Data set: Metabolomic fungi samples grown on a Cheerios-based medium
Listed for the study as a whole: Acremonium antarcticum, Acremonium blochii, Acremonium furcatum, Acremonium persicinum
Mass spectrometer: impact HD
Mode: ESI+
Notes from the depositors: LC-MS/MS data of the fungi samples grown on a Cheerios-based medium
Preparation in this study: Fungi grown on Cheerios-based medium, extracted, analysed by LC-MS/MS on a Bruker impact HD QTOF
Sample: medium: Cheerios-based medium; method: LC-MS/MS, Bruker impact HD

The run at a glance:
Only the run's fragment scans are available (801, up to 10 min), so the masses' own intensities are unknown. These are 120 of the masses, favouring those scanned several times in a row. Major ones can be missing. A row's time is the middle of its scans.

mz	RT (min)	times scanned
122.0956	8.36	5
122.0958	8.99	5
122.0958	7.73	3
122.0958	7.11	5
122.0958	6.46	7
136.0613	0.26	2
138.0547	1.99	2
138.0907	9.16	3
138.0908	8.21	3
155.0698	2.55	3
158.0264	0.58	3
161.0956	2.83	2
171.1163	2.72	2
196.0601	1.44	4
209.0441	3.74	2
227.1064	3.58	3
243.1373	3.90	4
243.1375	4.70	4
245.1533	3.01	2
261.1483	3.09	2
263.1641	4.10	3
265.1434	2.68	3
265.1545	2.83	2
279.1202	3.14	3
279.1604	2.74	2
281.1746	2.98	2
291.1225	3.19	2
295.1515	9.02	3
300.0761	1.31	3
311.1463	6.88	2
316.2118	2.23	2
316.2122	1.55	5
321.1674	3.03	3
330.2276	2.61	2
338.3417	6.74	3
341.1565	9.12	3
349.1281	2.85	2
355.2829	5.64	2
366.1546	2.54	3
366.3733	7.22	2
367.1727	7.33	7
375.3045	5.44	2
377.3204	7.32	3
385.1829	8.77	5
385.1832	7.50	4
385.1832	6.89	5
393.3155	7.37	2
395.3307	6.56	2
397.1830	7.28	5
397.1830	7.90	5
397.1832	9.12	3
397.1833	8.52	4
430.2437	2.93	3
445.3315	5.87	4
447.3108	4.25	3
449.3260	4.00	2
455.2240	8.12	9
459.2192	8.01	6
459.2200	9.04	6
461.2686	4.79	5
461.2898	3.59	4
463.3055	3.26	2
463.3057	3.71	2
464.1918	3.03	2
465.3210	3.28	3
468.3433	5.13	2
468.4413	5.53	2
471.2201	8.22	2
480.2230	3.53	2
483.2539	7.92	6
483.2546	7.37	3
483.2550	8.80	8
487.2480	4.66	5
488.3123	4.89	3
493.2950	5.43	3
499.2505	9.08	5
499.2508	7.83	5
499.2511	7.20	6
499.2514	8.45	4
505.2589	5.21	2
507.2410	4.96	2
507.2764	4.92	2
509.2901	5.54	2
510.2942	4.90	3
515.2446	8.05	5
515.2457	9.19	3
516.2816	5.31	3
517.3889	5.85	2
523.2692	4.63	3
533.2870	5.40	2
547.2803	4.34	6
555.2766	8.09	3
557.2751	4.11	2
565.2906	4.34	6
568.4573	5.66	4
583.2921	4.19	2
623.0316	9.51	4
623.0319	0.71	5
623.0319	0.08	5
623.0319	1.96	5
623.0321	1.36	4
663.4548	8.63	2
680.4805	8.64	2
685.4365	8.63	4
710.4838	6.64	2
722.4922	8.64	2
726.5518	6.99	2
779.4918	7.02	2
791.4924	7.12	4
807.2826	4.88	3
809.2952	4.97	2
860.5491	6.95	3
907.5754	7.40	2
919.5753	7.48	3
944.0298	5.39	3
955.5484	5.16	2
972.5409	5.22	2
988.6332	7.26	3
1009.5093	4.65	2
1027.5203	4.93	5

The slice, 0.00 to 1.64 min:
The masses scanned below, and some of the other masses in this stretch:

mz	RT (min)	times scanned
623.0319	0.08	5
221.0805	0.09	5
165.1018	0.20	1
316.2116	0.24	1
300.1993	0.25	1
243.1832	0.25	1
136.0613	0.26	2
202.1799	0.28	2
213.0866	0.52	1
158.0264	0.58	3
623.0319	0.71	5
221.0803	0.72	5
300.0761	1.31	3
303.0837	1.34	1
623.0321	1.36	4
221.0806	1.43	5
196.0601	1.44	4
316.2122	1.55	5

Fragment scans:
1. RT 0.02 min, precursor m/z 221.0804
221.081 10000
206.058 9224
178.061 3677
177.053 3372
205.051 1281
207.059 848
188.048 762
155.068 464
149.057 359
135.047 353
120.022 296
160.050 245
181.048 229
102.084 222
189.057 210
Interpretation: Likely Eugenitin, COc1cc2oc(C)cc(=O)c2c(O)c1C or a close isomer (C12H12O4, [M+H]+). Class: Benzopyrans.
Structure candidates for C12H12O4 [M+H]+, most likely first: Eugenitin, COc1cc2oc(C)cc(=O)c2c(O)c1C 0.31; 2,6-dimethyl-5-methoxyl-7-hydroxylchromone, COc1c(C)c(O)cc2oc(C)cc(=O)c12 0.06; Isoeugenitin, COc1cc(O)c2c(=O)cc(C)oc2c1C 0.04; something else 0.59
Peak formulas, by exact mass: 205.051 = C11H9O4+ (loss of CH4); 221.081 = C12H13O4+ precursor

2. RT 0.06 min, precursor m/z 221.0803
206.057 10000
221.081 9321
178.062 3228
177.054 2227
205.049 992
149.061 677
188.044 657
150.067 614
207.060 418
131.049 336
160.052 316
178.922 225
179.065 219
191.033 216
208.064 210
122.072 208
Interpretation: Level 3: C12H12O4 | [M+H]+ | Eugenitin or isomer | COc1cc2oc(C)cc(=O)c2c(O)c1C. Class: Organoheterocyclic compounds / Benzopyrans.
Peak formulas, by exact mass: 177.054 = C10H9O3+ (loss of C2H4O); 205.049 = C11H9O4+ (loss of CH4); 221.081 = C12H13O4+ precursor

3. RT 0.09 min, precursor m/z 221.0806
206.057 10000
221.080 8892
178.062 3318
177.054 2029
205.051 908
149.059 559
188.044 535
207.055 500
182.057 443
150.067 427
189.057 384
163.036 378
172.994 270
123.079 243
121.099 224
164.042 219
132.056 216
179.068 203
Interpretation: C12H12O4, [M+H]+: Eugenitin or an isomer (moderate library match). COc1cc2oc(C)cc(=O)c2c(O)c1C.
Peak formulas, by exact mass: 149.059 = C9H9O2+ (loss of C3H4O2); 177.054 = C10H9O3+ (loss of C2H4O); 221.080 = C12H13O4+ precursor

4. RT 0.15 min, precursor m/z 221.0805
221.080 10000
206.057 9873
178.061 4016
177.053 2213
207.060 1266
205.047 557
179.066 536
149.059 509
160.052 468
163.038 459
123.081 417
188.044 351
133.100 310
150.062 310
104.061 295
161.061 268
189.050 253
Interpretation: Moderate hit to Eugenitin, COc1cc2oc(C)cc(=O)c2c(O)c1C; C12H12O4 as [M+H]+. The formula is firmer than the structure.
Peak formulas, by exact mass: 149.059 = C9H9O2+ (loss of C3H4O2); 177.053 = C10H9O3+ (loss of C2H4O); 221.080 = C12H13O4+ precursor

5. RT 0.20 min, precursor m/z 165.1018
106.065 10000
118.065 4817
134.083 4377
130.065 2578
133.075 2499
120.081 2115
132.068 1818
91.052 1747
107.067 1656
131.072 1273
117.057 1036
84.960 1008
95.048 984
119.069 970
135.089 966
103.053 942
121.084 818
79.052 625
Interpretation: The ion is C9H13N2O+.
Peak formulas, by exact mass: 95.048 = C6H7O+ (loss of C3H6N2); 103.053 = C8H7+ (loss of CH6N2O); 106.065 = C7H8N+ (loss of C2H5NO); 118.065 = C8H8N+ (loss of CH5NO); 120.081 = C8H10N+ (loss of CH3NO); 130.065 = C9H8N+ (loss of H2O + NH3); 133.075 = C8H9N2+ (loss of CH4O)

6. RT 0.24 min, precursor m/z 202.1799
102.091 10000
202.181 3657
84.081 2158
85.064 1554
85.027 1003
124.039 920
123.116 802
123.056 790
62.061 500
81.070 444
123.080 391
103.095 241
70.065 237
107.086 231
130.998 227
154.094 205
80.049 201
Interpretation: C11H23NO2, [M+H]+: 4-Hydroxy-1-(2-hydroxyethyl)-2,2,6,6-tetramethylpiperidine or an isomer (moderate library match). CC1(C)CC(O)CC(C)(C)N1CCO.
Peak formulas, by exact mass: 81.070 = C6H9+; 84.081 = C5H10N+ (loss of C6H14O2); 85.064 = C5H9O+ (loss of C6H15NO); 102.091 = C5H12NO+ (loss of C6H12O); 123.116 = C9H15+; 202.181 = C11H24NO2+ precursor

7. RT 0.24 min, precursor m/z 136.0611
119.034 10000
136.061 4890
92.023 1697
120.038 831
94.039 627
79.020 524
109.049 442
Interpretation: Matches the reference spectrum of Adenine. Formula C5H5N5, ion [M+H]+, structure Nc1ncnc2[nH]cnc12. Stereochemistry is not determined.
Peak formulas, by exact mass: 92.023 = C4H2N3+ (loss of CH4N2); 94.039 = C4H4N3+ (loss of CH2N2); 109.049 = C4H5N4+ (loss of HCN); 119.034 = C5H3N4+ (loss of NH3); 136.061 = C5H6N5+ precursor

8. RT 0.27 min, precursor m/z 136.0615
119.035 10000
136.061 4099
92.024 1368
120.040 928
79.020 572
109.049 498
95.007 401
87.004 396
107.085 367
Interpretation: The ion is C5H6N5+.
Peak formulas, by exact mass: 92.024 = C4H2N3+ (loss of CH4N2); 119.035 = C5H3N4+ (loss of NH3); 136.061 = C5H6N5+ precursor

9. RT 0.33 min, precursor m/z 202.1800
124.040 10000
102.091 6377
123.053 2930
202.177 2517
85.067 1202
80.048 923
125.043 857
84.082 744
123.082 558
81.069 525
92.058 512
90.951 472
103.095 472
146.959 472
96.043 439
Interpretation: Best ion formula, uncertain: C11H24NO2+. A better scan would help confirm this. Some main peaks are unassigned, so the spectrum may be mixed.

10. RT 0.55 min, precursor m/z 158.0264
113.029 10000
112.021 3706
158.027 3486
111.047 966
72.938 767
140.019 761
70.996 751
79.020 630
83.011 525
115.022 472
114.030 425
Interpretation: Likely Cc1ncsc1CC(=O)O (C6H7NO2S, [M+H]+).
Structure candidates for C6H7NO2S [M+H]+, most likely first: Cc1ncsc1CC(=O)O 0.74; something else 0.26
Peak formulas, by exact mass: 70.996 = C3H3S+ (loss of C3H5NO2); 112.021 = C5H6NS+ (loss of CH2O2); 115.022 = C5H7OS+ (loss of HNCO); 158.027 = C6H8NO2S+ precursor

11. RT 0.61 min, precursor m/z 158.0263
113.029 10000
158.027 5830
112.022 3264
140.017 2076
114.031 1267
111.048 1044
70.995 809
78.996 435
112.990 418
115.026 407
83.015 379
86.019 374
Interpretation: Likely Cc1ncsc1CC(=O)O (C6H7NO2S, [M+H]+).
Structure candidates for C6H7NO2S [M+H]+, most likely first: Cc1ncsc1CC(=O)O 0.74; something else 0.26
Peak formulas, by exact mass: 70.995 = C3H3S+ (loss of C3H5NO2); 112.022 = C5H6NS+ (loss of CH2O2); 158.027 = C6H8NO2S+ precursor

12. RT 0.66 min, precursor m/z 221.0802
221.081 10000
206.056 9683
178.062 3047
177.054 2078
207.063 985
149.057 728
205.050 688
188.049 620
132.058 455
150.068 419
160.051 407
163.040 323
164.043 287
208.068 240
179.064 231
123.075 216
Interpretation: [M+H]+ of C12H12O4. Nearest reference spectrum Eugenitin, COc1cc2oc(C)cc(=O)c2c(O)c1C; the fit is partial, so an isomer is as likely.
Peak formulas, by exact mass: 177.054 = C10H9O3+ (loss of C2H4O); 205.050 = C11H9O4+ (loss of CH4); 221.081 = C12H13O4+ precursor

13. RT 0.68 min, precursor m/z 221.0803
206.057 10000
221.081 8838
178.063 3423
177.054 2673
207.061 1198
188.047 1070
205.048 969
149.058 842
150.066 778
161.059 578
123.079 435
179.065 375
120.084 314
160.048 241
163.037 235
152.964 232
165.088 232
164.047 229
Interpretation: C12H12O4, [M+H]+: Eugenitin or an isomer (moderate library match). COc1cc2oc(C)cc(=O)c2c(O)c1C. Compound class: Organoheterocyclic compounds > Benzopyrans.
Peak formulas, by exact mass: 149.058 = C9H9O2+ (loss of C3H4O2); 161.059 = C10H9O2+ (loss of C2H4O2); 177.054 = C10H9O3+ (loss of C2H4O); 205.048 = C11H9O4+ (loss of CH4); 221.081 = C12H13O4+ precursor

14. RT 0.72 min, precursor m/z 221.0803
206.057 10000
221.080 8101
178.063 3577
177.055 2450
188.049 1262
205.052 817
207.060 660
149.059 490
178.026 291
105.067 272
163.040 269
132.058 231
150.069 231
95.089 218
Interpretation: C12H12O4, [M+H]+: Eugenitin or an isomer (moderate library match). COc1cc2oc(C)cc(=O)c2c(O)c1C.
Peak formulas, by exact mass: 149.059 = C9H9O2+ (loss of C3H4O2); 177.055 = C10H9O3+ (loss of C2H4O); 221.080 = C12H13O4+ precursor

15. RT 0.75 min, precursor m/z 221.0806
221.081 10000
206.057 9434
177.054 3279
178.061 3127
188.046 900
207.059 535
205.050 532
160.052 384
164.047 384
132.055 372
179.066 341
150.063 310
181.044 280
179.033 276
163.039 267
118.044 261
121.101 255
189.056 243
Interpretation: C12H12O4, [M+H]+: Eugenitin or an isomer (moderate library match). COc1cc2oc(C)cc(=O)c2c(O)c1C. Compound class: Organoheterocyclic compounds / Benzopyrans.
Peak formulas, by exact mass: 177.054 = C10H9O3+ (loss of C2H4O); 205.050 = C11H9O4+ (loss of CH4); 221.081 = C12H13O4+ precursor

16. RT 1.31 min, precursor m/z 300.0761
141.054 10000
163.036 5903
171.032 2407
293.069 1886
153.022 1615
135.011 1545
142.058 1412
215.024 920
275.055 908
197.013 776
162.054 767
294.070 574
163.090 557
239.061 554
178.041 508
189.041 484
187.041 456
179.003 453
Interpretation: Precursor loses C5H7NO3 to 171.032. No formula scored well. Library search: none.

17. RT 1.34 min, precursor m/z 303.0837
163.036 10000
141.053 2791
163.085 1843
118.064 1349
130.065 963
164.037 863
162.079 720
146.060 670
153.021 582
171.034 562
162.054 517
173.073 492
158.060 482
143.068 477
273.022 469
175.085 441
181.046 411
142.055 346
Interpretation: Fragments with one fitting formula: 130.065 C9H8N+. Ranked ion formulas (unconfirmed): C12H19N2O3S2+, score 0.20. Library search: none.

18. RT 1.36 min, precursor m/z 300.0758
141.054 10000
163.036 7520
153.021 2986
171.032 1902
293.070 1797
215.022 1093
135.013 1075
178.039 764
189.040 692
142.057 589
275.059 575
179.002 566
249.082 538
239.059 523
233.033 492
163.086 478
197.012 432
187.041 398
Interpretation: Precursor loses C5H7NO3 to 171.032. No formula scored well. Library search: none.

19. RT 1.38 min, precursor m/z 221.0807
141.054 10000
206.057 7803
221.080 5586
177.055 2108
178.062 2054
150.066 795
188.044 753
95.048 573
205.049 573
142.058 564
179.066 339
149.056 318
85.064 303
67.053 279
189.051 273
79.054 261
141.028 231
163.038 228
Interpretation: The ion is C12H13O4+.
Peak formulas, by exact mass: 95.048 = C6H7O+ (loss of C6H6O3); 141.054 = C7H9O3+ (loss of C5H4O); 177.055 = C10H9O3+ (loss of C2H4O); 205.049 = C11H9O4+ (loss of CH4); 221.080 = C12H13O4+ precursor

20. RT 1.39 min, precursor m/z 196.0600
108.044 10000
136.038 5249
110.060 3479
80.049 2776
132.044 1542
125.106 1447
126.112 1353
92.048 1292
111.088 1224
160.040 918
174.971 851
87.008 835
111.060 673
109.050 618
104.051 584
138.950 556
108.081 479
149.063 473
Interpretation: C9H10NO4+; most likely C9H9NO4 as [M+H]+. No structure assigned.
Peak formulas, by exact mass: 80.049 = C5H6N+ (loss of C4H4O4); 87.008 = C3H3O3+ (loss of C6H7NO); 92.048 = C6H6N+ (loss of C3H4O4); 108.044 = C6H6NO+ (loss of C3H4O3); 108.081 = C7H10N+ (loss of C2O4); 110.060 = C6H8NO+ (loss of C3H2O3); 132.044 = C8H6NO+ (loss of CH2O2 + H2O); 136.038 = C7H6NO2+ (loss of C2H4O2); 160.040 = C9H6NO2+ (loss of 2 H2O)

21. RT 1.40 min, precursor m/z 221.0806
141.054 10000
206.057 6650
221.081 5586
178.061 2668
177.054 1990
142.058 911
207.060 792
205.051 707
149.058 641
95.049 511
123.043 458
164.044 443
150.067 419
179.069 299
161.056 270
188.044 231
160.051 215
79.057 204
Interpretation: The ion is C12H13O4+. Class: Benzopyrans.
Peak formulas, by exact mass: 95.049 = C6H7O+ (loss of C6H6O3); 141.054 = C7H9O3+ (loss of C5H4O); 177.054 = C10H9O3+ (loss of C2H4O); 221.081 = C12H13O4+ precursor

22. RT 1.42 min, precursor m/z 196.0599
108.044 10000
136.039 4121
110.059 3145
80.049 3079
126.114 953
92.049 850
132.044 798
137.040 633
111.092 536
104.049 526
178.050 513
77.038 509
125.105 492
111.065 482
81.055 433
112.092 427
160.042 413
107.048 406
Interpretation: C9H10NO4+; most likely C9H9NO4 as [M+H]+. No structure assigned.
Peak formulas, by exact mass: 77.038 = C6H5+ (loss of C3H5NO4); 80.049 = C5H6N+ (loss of C4H4O4); 92.049 = C6H6N+ (loss of C3H4O4); 104.049 = C7H6N+ (loss of C2H4O4); 107.048 = C7H7O+ (loss of C2H3NO3); 108.044 = C6H6NO+ (loss of C3H4O3); 110.059 = C6H8NO+ (loss of C3H2O3); 132.044 = C8H6NO+ (loss of CH2O2 + H2O); 136.039 = C7H6NO2+ (loss of C2H4O2); 178.050 = C9H8NO3+ (loss of H2O)

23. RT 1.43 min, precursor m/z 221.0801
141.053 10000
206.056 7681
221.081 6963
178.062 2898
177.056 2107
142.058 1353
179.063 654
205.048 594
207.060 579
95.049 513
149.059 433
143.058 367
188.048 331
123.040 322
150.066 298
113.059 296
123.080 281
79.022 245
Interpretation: The ion is C12H13O4+. Class: Benzopyrans.
Peak formulas, by exact mass: 95.049 = C6H7O+ (loss of C6H6O3); 141.053 = C7H9O3+ (loss of C5H4O); 149.059 = C9H9O2+ (loss of C3H4O2); 177.056 = C10H9O3+ (loss of C2H4O); 205.048 = C11H9O4+ (loss of CH4); 221.081 = C12H13O4+ precursor

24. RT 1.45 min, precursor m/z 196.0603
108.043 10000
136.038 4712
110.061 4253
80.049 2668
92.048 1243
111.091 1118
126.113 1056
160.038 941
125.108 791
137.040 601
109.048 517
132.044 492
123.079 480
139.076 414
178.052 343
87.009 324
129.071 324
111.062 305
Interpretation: C9H10NO4+; most likely C9H9NO4 as [M+H]+. No structure assigned.
Peak formulas, by exact mass: 80.049 = C5H6N+ (loss of C4H4O4); 92.048 = C6H6N+ (loss of C3H4O4); 108.043 = C6H6NO+ (loss of C3H4O3); 110.061 = C6H8NO+ (loss of C3H2O3); 132.044 = C8H6NO+ (loss of CH2O2 + H2O); 136.038 = C7H6NO2+ (loss of C2H4O2); 160.038 = C9H6NO2+ (loss of 2 H2O)

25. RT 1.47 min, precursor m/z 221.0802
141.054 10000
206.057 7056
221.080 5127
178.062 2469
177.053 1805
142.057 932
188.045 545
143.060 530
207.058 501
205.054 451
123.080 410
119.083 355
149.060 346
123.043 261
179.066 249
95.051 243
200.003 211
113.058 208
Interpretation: The ion is C12H13O4+. Class: Benzopyrans.
Peak formulas, by exact mass: 141.054 = C7H9O3+ (loss of C5H4O); 177.053 = C10H9O3+ (loss of C2H4O); 221.080 = C12H13O4+ precursor

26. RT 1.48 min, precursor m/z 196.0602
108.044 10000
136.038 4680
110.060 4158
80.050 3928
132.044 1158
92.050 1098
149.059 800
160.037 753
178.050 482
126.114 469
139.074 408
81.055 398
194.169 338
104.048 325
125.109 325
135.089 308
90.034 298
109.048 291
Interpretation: C9H10NO4+; most likely C9H9NO4 as [M+H]+. No structure assigned.
Peak formulas, by exact mass: 80.050 = C5H6N+ (loss of C4H4O4); 92.050 = C6H6N+ (loss of C3H4O4); 108.044 = C6H6NO+ (loss of C3H4O3); 110.060 = C6H8NO+ (loss of C3H2O3); 132.044 = C8H6NO+ (loss of CH2O2 + H2O); 136.038 = C7H6NO2+ (loss of C2H4O2); 178.050 = C9H8NO3+ (loss of H2O)

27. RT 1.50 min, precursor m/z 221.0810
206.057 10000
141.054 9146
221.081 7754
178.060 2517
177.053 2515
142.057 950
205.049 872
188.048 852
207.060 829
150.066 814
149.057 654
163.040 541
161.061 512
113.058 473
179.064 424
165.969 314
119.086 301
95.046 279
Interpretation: C12H13O4+; most likely C12H12O4 as [M+H]+. No structure assigned. Class: Benzopyrans.
Peak formulas, by exact mass: 113.058 = C6H9O2+ (loss of C6H4O2); 141.054 = C7H9O3+ (loss of C5H4O); 177.053 = C10H9O3+ (loss of C2H4O); 205.049 = C11H9O4+ (loss of CH4); 221.081 = C12H13O4+ precursor

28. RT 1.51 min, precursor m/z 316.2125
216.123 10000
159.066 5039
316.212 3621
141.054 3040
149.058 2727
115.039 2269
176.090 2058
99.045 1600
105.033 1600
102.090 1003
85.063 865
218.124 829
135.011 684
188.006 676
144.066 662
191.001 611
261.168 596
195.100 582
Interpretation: [M+H]+ of C16H29NO5; best candidate, uncertain: COC(=O)CCC(=O)OCCN1C(C)(C)CC(O)CC1(C)C. Class: Fatty Acyls.
Structure candidates for C16H29NO5 [M+H]+, most likely first: COC(=O)CCC(=O)OCCN1C(C)(C)CC(O)CC1(C)C 0.69; C=C(CC(=O)OC)OOCCN1C(C)(C)CC(O)CC1(C)C 0.03; something else 0.28
Peak formulas, by exact mass: 85.063 = C5H9O+; 99.045 = C5H7O2+; 102.090 = C5H12NO+; 105.033 = C7H5O+; 115.039 = C5H7O3+; 141.054 = C7H9O3+ (loss of C9H21NO2); 144.066 = C6H10NO3+ (loss of C10H20O2); 149.058 = C9H9O2+; 159.066 = C7H11O4+ (loss of C9H19NO); 176.090 = C7H14NO4+ (loss of C9H16O); 216.123 = C10H18NO4+ (loss of C6H12O); 261.168 = C13H25O5+ (loss of C3H5N); 316.212 = C16H30NO5+ precursor

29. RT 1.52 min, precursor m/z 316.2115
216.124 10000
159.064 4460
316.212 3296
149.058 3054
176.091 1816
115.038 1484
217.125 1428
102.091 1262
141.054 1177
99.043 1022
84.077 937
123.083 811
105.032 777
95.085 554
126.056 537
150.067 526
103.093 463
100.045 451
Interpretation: [M+H]+ of C16H29NO5; a weak lead is COC(=O)CCC(=O)OCCN1C(C)(C)CC(O)CC1(C)C or something close to it.
Structure candidates for C16H29NO5 [M+H]+, most likely first: COC(=O)CCC(=O)OCCN1C(C)(C)CC(O)CC1(C)C 0.41; C=C(CC(=O)OC)OOCCN1C(C)(C)CC(O)CC1(C)C 0.07; COC(=O)CCC(=O)OCCN1C(C)(C)CCC(O)C1(C)C 0.05; something else 0.47
Peak formulas, by exact mass: 95.085 = C7H11+; 99.043 = C5H7O2+; 102.091 = C5H12NO+; 115.038 = C5H7O3+; 141.054 = C7H9O3+ (loss of C9H21NO2); 149.058 = C9H9O2+; 159.064 = C7H11O4+ (loss of C9H19NO); 176.091 = C7H14NO4+ (loss of C9H16O); 216.124 = C10H18NO4+ (loss of C6H12O); 316.212 = C16H30NO5+ precursor

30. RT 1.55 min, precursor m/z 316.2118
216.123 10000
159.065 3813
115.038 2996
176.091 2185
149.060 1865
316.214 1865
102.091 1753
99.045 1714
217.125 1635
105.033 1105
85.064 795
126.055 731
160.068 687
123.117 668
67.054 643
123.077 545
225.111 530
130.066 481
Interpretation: [M+H]+ of C16H29NO5; best candidate, uncertain: COC(=O)CCC(=O)OCCN1C(C)(C)CC(O)CC1(C)C.
Structure candidates for C16H29NO5 [M+H]+, most likely first: COC(=O)CCC(=O)OCCN1C(C)(C)CC(O)CC1(C)C 0.52; C=C(CC(=O)OC)OOCCN1C(C)(C)CC(O)CC1(C)C 0.06; COC(=O)CCC(=O)OCCN1C(C)(C)CCC(O)C1(C)C 0.03; something else 0.39
Peak formulas, by exact mass: 67.054 = C5H7+; 85.064 = C5H9O+; 99.045 = C5H7O2+; 102.091 = C5H12NO+; 105.033 = C7H5O+; 115.038 = C5H7O3+; 123.117 = C9H15+ (loss of C7H15NO5); 126.055 = C6H8NO2+ (loss of C10H22O3); 149.060 = C9H9O2+; 159.065 = C7H11O4+ (loss of C9H19NO); 176.091 = C7H14NO4+ (loss of C9H16O); 216.123 = C10H18NO4+ (loss of C6H12O); 316.214 = C16H30NO5+ precursor

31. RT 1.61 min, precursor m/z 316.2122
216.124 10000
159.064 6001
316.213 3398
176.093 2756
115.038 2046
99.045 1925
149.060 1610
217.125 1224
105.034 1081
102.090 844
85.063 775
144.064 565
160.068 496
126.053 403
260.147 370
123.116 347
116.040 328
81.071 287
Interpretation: [M+H]+ of C16H29NO5; best candidate, uncertain: COC(=O)CCC(=O)OCCN1C(C)(C)CC(O)CC1(C)C.
Structure candidates for C16H29NO5 [M+H]+, most likely first: COC(=O)CCC(=O)OCCN1C(C)(C)CC(O)CC1(C)C 0.53; C=C(CC(=O)OC)OOCCN1C(C)(C)CC(O)CC1(C)C 0.06; COC(=O)CCC(=O)OCCN1C(C)(C)CCC(O)C1(C)C 0.03; something else 0.38
Peak formulas, by exact mass: 99.045 = C5H7O2+; 102.090 = C5H12NO+; 105.034 = C7H5O+; 115.038 = C5H7O3+; 144.064 = C6H10NO3+ (loss of C10H20O2); 149.060 = C9H9O2+; 159.064 = C7H11O4+ (loss of C9H19NO); 176.093 = C7H14NO4+ (loss of C9H16O); 216.124 = C10H18NO4+ (loss of C6H12O); 316.213 = C16H30NO5+ precursor

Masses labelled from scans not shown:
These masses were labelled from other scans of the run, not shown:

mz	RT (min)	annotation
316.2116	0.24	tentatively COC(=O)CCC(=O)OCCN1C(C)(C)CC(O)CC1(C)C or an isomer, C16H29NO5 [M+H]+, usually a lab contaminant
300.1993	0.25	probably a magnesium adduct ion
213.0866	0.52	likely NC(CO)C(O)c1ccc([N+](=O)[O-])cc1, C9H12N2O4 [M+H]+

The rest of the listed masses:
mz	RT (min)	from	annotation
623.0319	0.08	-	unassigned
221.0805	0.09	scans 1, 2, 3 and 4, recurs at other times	likely Eugenitin or an isomer, C12H12O4 [M+H]+ (perhaps background, or a peak's tail)
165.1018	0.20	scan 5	C9H13N2O+
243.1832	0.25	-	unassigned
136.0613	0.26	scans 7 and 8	putatively Adenine, C5H5N5 [M+H]+
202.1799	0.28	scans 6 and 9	tentatively 4-Hydroxy-1-(2-hydroxyethyl)-2,2,6,6-tetramethylpiperidine or an isomer, C11H23NO2 [M+H]+, usually a lab contaminant
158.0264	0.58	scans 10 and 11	likely Cc1ncsc1CC(=O)O, C6H7NO2S [M+H]+
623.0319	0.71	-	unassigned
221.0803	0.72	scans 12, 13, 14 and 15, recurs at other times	tentatively Eugenitin or an isomer, C12H12O4 [M+H]+ (perhaps background, or a peak's tail)
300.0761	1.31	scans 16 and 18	unassigned
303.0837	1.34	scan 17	unassigned
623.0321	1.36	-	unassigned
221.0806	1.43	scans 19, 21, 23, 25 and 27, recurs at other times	probably C12H12O4 [M+H]+ (perhaps background, or a peak's tail)
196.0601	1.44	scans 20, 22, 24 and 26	probably C9H9NO4 [M+H]+
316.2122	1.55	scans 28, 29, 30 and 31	tentatively COC(=O)CCC(=O)OCCN1C(C)(C)CC(O)CC1(C)C, C16H29NO5 [M+H]+, usually a lab contaminant